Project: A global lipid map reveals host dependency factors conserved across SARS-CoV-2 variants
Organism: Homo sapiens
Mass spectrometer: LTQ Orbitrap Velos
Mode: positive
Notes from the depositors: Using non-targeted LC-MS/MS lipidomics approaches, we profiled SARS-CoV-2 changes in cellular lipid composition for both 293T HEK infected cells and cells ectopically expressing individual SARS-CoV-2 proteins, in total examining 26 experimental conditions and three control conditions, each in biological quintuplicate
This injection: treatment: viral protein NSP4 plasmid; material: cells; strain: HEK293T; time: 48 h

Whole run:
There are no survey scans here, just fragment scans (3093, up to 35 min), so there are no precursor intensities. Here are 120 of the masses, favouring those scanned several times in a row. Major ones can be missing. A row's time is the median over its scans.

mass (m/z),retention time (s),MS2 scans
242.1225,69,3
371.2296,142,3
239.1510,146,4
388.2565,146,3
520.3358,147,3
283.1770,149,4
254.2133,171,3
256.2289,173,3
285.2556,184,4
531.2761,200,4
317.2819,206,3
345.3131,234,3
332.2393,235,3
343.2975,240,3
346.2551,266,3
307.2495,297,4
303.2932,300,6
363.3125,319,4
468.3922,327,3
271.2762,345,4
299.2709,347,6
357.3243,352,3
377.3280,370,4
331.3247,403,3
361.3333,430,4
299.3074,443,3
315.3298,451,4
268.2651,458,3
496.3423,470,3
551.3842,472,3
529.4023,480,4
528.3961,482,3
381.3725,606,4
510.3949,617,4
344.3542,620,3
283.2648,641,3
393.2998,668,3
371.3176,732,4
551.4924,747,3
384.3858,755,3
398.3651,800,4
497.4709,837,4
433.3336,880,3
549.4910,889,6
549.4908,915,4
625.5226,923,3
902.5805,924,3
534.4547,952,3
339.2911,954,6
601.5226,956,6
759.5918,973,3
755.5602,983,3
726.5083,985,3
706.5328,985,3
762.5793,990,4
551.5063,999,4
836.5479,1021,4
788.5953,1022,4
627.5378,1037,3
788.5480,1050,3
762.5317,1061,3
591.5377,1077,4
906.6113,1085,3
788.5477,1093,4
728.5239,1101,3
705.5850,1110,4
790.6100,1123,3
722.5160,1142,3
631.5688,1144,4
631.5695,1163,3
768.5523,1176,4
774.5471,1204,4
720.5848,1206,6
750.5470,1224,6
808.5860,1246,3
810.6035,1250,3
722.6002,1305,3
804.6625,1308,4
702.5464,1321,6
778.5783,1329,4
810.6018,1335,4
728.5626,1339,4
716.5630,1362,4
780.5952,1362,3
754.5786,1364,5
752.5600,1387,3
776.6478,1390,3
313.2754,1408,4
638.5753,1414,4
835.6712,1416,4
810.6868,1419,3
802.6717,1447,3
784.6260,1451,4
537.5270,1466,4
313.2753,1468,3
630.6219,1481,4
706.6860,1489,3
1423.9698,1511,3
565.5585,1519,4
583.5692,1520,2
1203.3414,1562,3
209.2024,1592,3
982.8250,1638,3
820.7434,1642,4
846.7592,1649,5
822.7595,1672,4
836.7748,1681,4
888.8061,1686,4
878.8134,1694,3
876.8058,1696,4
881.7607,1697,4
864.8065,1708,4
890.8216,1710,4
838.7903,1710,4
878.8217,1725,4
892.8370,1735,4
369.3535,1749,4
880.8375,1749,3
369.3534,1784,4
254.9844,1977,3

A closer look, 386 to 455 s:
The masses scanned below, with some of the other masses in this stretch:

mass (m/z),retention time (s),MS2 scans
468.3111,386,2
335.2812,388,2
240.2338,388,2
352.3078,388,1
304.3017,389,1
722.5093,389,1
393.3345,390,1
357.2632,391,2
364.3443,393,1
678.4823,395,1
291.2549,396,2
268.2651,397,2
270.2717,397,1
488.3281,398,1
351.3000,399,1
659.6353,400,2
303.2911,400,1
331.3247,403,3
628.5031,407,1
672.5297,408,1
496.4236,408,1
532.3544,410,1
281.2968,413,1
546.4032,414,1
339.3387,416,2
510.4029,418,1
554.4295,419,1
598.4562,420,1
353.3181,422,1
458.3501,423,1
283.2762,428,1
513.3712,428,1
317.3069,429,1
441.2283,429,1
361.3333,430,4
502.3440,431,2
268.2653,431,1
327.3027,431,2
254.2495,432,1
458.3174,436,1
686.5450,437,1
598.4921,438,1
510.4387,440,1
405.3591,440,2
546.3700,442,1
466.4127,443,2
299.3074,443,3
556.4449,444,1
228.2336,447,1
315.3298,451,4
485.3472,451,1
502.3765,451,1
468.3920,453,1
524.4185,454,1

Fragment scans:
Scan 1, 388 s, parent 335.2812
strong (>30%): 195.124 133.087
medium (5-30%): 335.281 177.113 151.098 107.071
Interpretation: Tentatively 2-[2-[2-(2-decoxyethoxy)ethoxy]ethoxy]ethanol, CCCCCCCCCCOCCOCCOCCOCCO or a related isomer (C18H38O5, [M+H]+). (p = 0.63)

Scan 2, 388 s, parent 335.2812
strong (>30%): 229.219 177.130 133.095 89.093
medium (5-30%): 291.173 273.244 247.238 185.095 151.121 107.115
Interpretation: The ion is C18H39O5+. This scan alone may not settle the call. Some main peaks are unassigned, so the spectrum may be mixed.

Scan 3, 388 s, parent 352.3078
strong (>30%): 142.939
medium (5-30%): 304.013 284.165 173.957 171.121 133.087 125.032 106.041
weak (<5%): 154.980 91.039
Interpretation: The ion is C18H42NO5+. This ion alone may not settle the call. Some main peaks are unassigned, so the spectrum may be mixed.

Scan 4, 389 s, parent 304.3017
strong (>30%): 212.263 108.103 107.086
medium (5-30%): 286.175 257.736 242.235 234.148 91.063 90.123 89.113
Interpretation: Tentative composition C21H38N+. This scan alone may not settle the call. Some main peaks are unassigned, so the spectrum may be mixed.

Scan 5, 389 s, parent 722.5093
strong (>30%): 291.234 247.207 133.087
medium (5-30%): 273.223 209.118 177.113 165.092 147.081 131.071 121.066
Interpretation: Tentatively CCCCCCCCCc1ccc(OCCOCCOCCOCCOCCOCCOCCOCCOCCOCCOCCO)cc1 or a related isomer (C37H68O12, [M+NH4]+). (p = 0.53).
Structure candidates for C37H68O12 [M+NH4]+, most likely first: CCCCCCCCCc1ccc(OCCOCCOCCOCCOCCOCCOCCOCCOCCOCCOCCO)cc1, p=0.39; CCCCCCC(C)(C)c1ccc(OCCOCCOCCOCCOCCOCCOCCOCCOCCOCCOCCO)cc1, p=0.05; CCC(C)CCC(CC)c1ccc(OCCOCCOCCOCCOCCOCCOCCOCCOCCOCCOCCO)cc1, p=0.05; CCCCCC(C)(CC)c1ccc(OCCOCCOCCOCCOCCOCCOCCOCCOCCOCCOCCO)cc1, p=0.04; not listed, p=0.47

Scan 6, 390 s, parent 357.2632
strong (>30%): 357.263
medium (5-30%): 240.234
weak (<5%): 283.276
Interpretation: Appears at about the same time as scan 1, and together they fit one molecule, C18H38O5, as [M+H]+ there and [M+Na]+ here. That would make the ion C18H38NaO5+.

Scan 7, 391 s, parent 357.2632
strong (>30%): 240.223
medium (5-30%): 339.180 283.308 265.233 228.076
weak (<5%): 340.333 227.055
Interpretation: Appears at about the same time as scan 1, and together they fit one molecule, C18H38O5, as [M+H]+ there and [M+Na]+ here. So this ion is probably C18H38NaO5+.

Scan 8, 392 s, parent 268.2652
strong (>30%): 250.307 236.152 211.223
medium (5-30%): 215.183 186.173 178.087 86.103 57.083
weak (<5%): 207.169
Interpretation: Tentative composition C17H34NO+. This scan alone may not settle the call. Some main peaks are unassigned, so the spectrum may be mixed.

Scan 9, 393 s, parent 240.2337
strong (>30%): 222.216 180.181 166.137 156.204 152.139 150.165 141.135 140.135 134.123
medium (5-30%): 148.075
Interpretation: Tentative composition C15H30NO+. This scan alone may not settle the call. Some main peaks are unassigned, so the spectrum may be mixed.

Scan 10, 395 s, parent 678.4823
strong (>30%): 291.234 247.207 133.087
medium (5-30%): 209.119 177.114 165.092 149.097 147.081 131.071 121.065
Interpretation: Tentatively CCCCCCCCCc1ccc(OCCOCCOCCOCCOCCOCCOCCOCCOCCOCCO)cc1 or a related isomer (C35H64O11, [M+NH4]+). (p = 0.53).
Structure candidates for C35H64O11 [M+NH4]+, most likely first: CCCCCCCCCc1ccc(OCCOCCOCCOCCOCCOCCOCCOCCOCCOCCO)cc1, p=0.34; CC(C)CC(C)CC(C)c1ccc(OCCOCCOCCOCCOCCOCCOCCOCCOCCOCCO)cc1, p=0.06; CCC(C)CCC(CC)c1ccc(OCCOCCOCCOCCOCCOCCOCCOCCOCCOCCO)cc1, p=0.06; CCCCCCC(C)(C)c1ccc(OCCOCCOCCOCCOCCOCCOCCOCCOCCOCCO)cc1, p=0.04; CC(C)CCCCCCc1ccc(OCCOCCOCCOCCOCCOCCOCCOCCOCCOCCO)cc1, p=0.03; not listed, p=0.47

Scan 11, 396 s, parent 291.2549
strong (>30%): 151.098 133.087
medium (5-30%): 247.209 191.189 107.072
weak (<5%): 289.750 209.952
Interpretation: Ion C16H35O4+, likely [M+H]+ of C16H34O4; structure open. (p = 0.99).
Structure candidates for C16H34O4 [M+H]+, most likely first: 2-[2-(2-decoxyethoxy)ethoxy]ethanol, CCCCCCCCCCOCCOCCOCCO, p=0.31; not listed, p=0.69

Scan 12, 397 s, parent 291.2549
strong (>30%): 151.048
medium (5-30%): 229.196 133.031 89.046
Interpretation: The ion is C16H35O4+. This scan alone may not settle the call. Some main peaks are unassigned, so the spectrum may be mixed.

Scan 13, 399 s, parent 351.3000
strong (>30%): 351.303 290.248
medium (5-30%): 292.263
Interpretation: Tentative composition C19H40N2NaO2+. (p = 0.68) Class: Fatty Acyls.

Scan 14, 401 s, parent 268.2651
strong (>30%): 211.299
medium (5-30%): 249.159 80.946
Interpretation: Tentative composition C17H34NO+. This scan alone may not settle the call. Some main peaks are unassigned, so the spectrum may be mixed.

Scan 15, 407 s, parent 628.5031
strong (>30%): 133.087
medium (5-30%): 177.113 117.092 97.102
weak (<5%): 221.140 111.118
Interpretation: Tentatively CCCCCCCCCCCCCCOCCOCCOCCOCCOCCOCCOCCOCCOCCO or a related isomer (C32H66O10, [M+NH4]+). (p = 0.50).
Structure candidates for C32H66O10 [M+NH4]+, most likely first: CCCCCCCCCCCCCCOCCOCCOCCOCCOCCOCCOCCOCCOCCO, p=0.31; not listed, p=0.69

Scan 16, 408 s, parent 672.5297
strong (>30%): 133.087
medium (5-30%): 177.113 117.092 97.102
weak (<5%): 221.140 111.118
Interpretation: Tentatively CCCCCCCCCCCCCCOCCOCCOCCOCCOCCOCCOCCOCCOCCOCCO or a related isomer (C34H70O11, [M+NH4]+). (p = 0.52).
Structure candidates for C34H70O11 [M+NH4]+, most likely first: CCCCCCCCCCCCCCOCCOCCOCCOCCOCCOCCOCCOCCOCCOCCO, p=0.30; not listed, p=0.70

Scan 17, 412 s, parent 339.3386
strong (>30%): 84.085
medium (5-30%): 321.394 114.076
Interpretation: The ion is C21H43N2O+. This scan alone may not settle the call. Some main peaks are unassigned, so the spectrum may be mixed.

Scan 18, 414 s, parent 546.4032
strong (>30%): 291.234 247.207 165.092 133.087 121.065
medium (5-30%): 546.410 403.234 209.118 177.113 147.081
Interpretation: Tentatively CCCCCCCCCc1ccc(OCCOCCOCCOCCOCCOCCOCCO)cc1 or a related isomer (C29H52O8, [M+NH4]+). (p = 0.51).
Structure candidates for C29H52O8 [M+NH4]+, most likely first: CCCCCCCCCc1ccc(OCCOCCOCCOCCOCCOCCOCCO)cc1, p=0.21; CCCCCCC(C)(C)c1ccc(OCCOCCOCCOCCOCCOCCOCCO)cc1, p=0.17; not listed, p=0.62

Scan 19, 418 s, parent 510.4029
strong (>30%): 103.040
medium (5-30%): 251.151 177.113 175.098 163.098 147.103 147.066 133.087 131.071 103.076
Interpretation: Ion C26H56NO8+, likely [M+NH4]+ of C26H52O8; structure open. (p = 0.93). Class: Carboxylic acids and derivatives.
Structure candidates for C26H52O8 [M+NH4]+, most likely first: CCCCCCCCCCCCCCOCCOCCOCCOCCOCCOCC(=O)O, p=0.22; not listed, p=0.78

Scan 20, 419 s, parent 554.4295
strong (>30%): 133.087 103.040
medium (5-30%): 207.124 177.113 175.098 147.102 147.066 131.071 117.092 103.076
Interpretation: Ion C28H60NO9+, likely [M+NH4]+ of C28H56O9; structure open. (p = 0.96)

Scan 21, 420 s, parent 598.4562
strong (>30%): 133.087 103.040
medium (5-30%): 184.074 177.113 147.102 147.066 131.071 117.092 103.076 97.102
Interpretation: Ion C30H64NO10+, likely [M+NH4]+ of C30H60O10; structure open. (p = 0.87).
Structure candidates for C30H60O10 [M+NH4]+, most likely first: CCCCCCCCCCCCCCOCCOCCOCCOCCOCCOCCOCCOCC(=O)O, p=0.13; CCCCCCCCCCCCCCOC(=O)COCCOCCOCCOCCOCCOCCOCCO (in silico), p=0.06; CCCCCCCCCCOCCOCCOCCOCCOCCOCCOCCOCC(=O)OC(C)(C)C, p=0.05; not listed, p=0.76

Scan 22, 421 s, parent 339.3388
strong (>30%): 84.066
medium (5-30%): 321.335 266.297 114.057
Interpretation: Tentative composition C21H43N2O+. This scan alone may not settle the call. Some main peaks are unassigned, so the spectrum may be mixed.

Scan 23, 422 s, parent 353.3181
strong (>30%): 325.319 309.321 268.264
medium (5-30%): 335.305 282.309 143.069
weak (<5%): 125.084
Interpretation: Tentative composition C21H41N2O2+. (p = 0.88)

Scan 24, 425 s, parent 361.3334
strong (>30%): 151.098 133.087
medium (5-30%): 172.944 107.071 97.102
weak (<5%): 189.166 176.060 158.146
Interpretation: Tentatively 2-[2-(2-pentadecoxyethoxy)ethoxy]ethanol, CCCCCCCCCCCCCCCOCCOCCOCCO or a related isomer (C21H44O4, [M+H]+). (p = 0.52).
Structure candidates for C21H44O4 [M+H]+, most likely first: 2-[2-(2-pentadecoxyethoxy)ethoxy]ethanol, CCCCCCCCCCCCCCCOCCOCCOCCO, p=0.40; not listed, p=0.60

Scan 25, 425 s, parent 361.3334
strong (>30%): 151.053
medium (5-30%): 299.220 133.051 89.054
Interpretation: The ion is C21H45O4+. This scan alone may not settle the call.

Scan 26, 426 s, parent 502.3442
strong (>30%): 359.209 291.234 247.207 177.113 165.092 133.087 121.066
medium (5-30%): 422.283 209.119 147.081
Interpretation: Fragments with one fitting formula: 165.092 C10H13O2+, 133.087 C6H13O3+, 121.066 C8H9O+. Often a marker: 133.087 (polyethylene glycol unit); isomers are possible. Formula: undetermined. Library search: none.

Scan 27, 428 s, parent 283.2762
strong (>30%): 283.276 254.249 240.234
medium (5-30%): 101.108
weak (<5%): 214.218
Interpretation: Ion C17H35N2O+, likely [M+H]+ of C17H34N2O; structure open. (p = 0.88).
Structure candidates for C17H34N2O [M+H]+, most likely first: 1-(1,4-diazepan-1-yl)dodecan-1-one, CCCCCCCCCCCC(=O)N1CCCNCC1, p=0.10; N-methyl-N-pyrrolidin-3-yldodecanamide, CCCCCCCCCCCC(=O)N(C)C1CCNC1, p=0.04; not listed, p=0.86

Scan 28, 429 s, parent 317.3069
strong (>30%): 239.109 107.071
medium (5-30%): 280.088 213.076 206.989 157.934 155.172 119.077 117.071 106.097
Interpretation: The ion is C19H41O3+. This scan alone may not settle the call. (p = 0.97)

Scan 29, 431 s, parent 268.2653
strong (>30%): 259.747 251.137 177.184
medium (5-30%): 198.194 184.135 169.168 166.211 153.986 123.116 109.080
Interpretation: Tentative composition C17H34NO+. This scan alone may not settle the call. Some main peaks are unassigned, so the spectrum may be mixed.

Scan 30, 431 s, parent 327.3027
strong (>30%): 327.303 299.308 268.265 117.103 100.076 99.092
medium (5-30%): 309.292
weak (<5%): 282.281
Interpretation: Ion C19H39N2O2+, likely [M+H]+ of C19H38N2O2; structure open. (p = 0.95).
Structure candidates for C19H38N2O2 [M+H]+, most likely first: CCCCCCCCCCCCCC(=O)NCCCCNC=O (in silico), p=0.07; CCCCCCCCCCCCCC(=O)NCCCNC(C)=O (in silico), p=0.03; CCCCCCCCCCCCCC(=O)NCCCN(C)C=O (in silico), p=0.03; not listed, p=0.87

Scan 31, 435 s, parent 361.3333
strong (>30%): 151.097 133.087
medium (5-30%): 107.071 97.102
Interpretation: Tentatively 2-[2-(2-pentadecoxyethoxy)ethoxy]ethanol, CCCCCCCCCCCCCCCOCCOCCOCCO or a related isomer (C21H44O4, [M+H]+). (p = 0.52).
Structure candidates for C21H44O4 [M+H]+, most likely first: 2-[2-(2-pentadecoxyethoxy)ethoxy]ethanol, CCCCCCCCCCCCCCCOCCOCCOCCO, p=0.40; not listed, p=0.60

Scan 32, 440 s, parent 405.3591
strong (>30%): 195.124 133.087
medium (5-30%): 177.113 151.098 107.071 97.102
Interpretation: Ion C23H49O5+, likely [M+H]+ of C23H48O5; structure open. (p = 0.99)

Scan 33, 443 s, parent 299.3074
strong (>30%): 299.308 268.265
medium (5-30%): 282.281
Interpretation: Ion C18H39N2O+, likely [M+H]+ of C18H38N2O; structure open. (p = 1.00).
Structure candidates for C18H38N2O [M+H]+, most likely first: N-[3-(methylamino)propyl]tetradecanamide, CCCCCCCCCCCCCC(=O)NCCCNC, p=0.44; not listed, p=0.56

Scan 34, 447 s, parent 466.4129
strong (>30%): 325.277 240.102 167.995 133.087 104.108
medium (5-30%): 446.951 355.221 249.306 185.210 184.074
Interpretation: The ion is C25H56NO6+. This scan alone may not settle the call.

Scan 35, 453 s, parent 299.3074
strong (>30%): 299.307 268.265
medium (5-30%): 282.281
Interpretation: Ion C18H39N2O+, likely [M+H]+ of C18H38N2O; structure open. (p = 1.00).
Structure candidates for C18H38N2O [M+H]+, most likely first: N-[3-(methylamino)propyl]tetradecanamide, CCCCCCCCCCCCCC(=O)NCCCNC, p=0.44; not listed, p=0.56

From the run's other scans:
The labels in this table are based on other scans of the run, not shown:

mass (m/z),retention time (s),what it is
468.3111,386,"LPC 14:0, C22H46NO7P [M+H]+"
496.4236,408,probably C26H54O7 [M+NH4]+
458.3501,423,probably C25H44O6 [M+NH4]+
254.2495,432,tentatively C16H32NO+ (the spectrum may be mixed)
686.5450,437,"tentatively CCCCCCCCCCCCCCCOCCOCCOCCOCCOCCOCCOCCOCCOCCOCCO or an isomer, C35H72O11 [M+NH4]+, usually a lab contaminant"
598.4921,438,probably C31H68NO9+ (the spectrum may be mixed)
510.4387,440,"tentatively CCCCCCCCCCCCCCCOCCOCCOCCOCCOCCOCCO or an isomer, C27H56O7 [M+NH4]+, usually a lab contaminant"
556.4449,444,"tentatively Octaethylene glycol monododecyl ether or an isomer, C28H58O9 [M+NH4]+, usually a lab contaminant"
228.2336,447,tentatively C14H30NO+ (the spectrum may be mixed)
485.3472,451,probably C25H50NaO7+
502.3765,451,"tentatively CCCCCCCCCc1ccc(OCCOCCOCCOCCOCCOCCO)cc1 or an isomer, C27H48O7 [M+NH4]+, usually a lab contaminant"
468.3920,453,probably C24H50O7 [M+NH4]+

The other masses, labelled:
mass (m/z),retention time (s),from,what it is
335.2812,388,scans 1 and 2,"tentatively 2-[2-[2-(2-decoxyethoxy)ethoxy]ethoxy]ethanol or an isomer, C18H38O5 [M+H]+, usually a lab contaminant"
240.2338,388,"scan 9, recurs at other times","tentatively C15H30NO+ (the spectrum may be mixed) (perhaps background, or a peak's tail)"
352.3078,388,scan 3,probably C18H42NO5+ (the spectrum may be mixed)
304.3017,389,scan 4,tentatively C21H38N+ (the spectrum may be mixed)
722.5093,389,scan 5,"tentatively CCCCCCCCCc1ccc(OCCOCCOCCOCCOCCOCCOCCOCCOCCOCCOCCO)cc1 or an isomer, C37H68O12 [M+NH4]+, usually a lab contaminant"
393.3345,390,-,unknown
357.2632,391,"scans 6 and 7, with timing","probably [M+Na]+ of the molecule that gives 335.2812 (C18H38O5), usually a lab contaminant"
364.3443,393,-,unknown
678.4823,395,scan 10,"tentatively CCCCCCCCCc1ccc(OCCOCCOCCOCCOCCOCCOCCOCCOCCOCCO)cc1 or an isomer, C35H64O11 [M+NH4]+, usually a lab contaminant"
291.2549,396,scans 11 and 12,probably C16H34O4 [M+H]+
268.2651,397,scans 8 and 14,tentatively C17H34NO+ (the spectrum may be mixed)
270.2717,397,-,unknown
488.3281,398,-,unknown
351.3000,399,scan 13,tentatively C19H40N2NaO2+
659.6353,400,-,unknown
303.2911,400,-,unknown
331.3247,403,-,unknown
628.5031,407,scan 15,"tentatively CCCCCCCCCCCCCCOCCOCCOCCOCCOCCOCCOCCOCCOCCO or an isomer, C32H66O10 [M+NH4]+, usually a lab contaminant"
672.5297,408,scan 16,"tentatively CCCCCCCCCCCCCCOCCOCCOCCOCCOCCOCCOCCOCCOCCOCCO or an isomer, C34H70O11 [M+NH4]+, usually a lab contaminant"
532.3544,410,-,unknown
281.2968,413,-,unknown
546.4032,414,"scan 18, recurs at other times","tentatively CCCCCCCCCc1ccc(OCCOCCOCCOCCOCCOCCOCCO)cc1 or an isomer, C29H52O8 [M+NH4]+, usually a lab contaminant (perhaps background, or a peak's tail)"
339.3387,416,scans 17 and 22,probably C21H43N2O+ (the spectrum may be mixed)
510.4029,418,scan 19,probably C26H52O8 [M+NH4]+
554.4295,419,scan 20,probably C28H56O9 [M+NH4]+
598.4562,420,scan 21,probably C30H60O10 [M+NH4]+
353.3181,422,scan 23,tentatively C21H41N2O2+
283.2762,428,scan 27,probably C17H34N2O [M+H]+
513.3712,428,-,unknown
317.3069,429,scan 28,probably C19H41O3+
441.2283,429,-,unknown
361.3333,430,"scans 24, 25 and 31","tentatively 2-[2-(2-pentadecoxyethoxy)ethoxy]ethanol or an isomer, C21H44O4 [M+H]+, usually a lab contaminant"
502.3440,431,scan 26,unknown
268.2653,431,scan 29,tentatively C17H34NO+ (the spectrum may be mixed)
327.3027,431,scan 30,probably C19H38N2O2 [M+H]+
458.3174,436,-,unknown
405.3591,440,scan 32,probably C23H48O5 [M+H]+
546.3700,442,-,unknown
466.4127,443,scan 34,probably C25H56NO6+
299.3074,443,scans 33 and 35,probably C18H38N2O [M+H]+
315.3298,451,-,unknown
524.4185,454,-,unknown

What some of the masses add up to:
- At 388 s, 2 masses probably come from one molecule, tentatively 2-[2-[2-(2-decoxyethoxy)ethoxy]ethoxy]ethanol or an isomer (C18H38O5), usually a lab contaminant: 335.2812 [M+H]+ and 357.2632 [M+Na]+.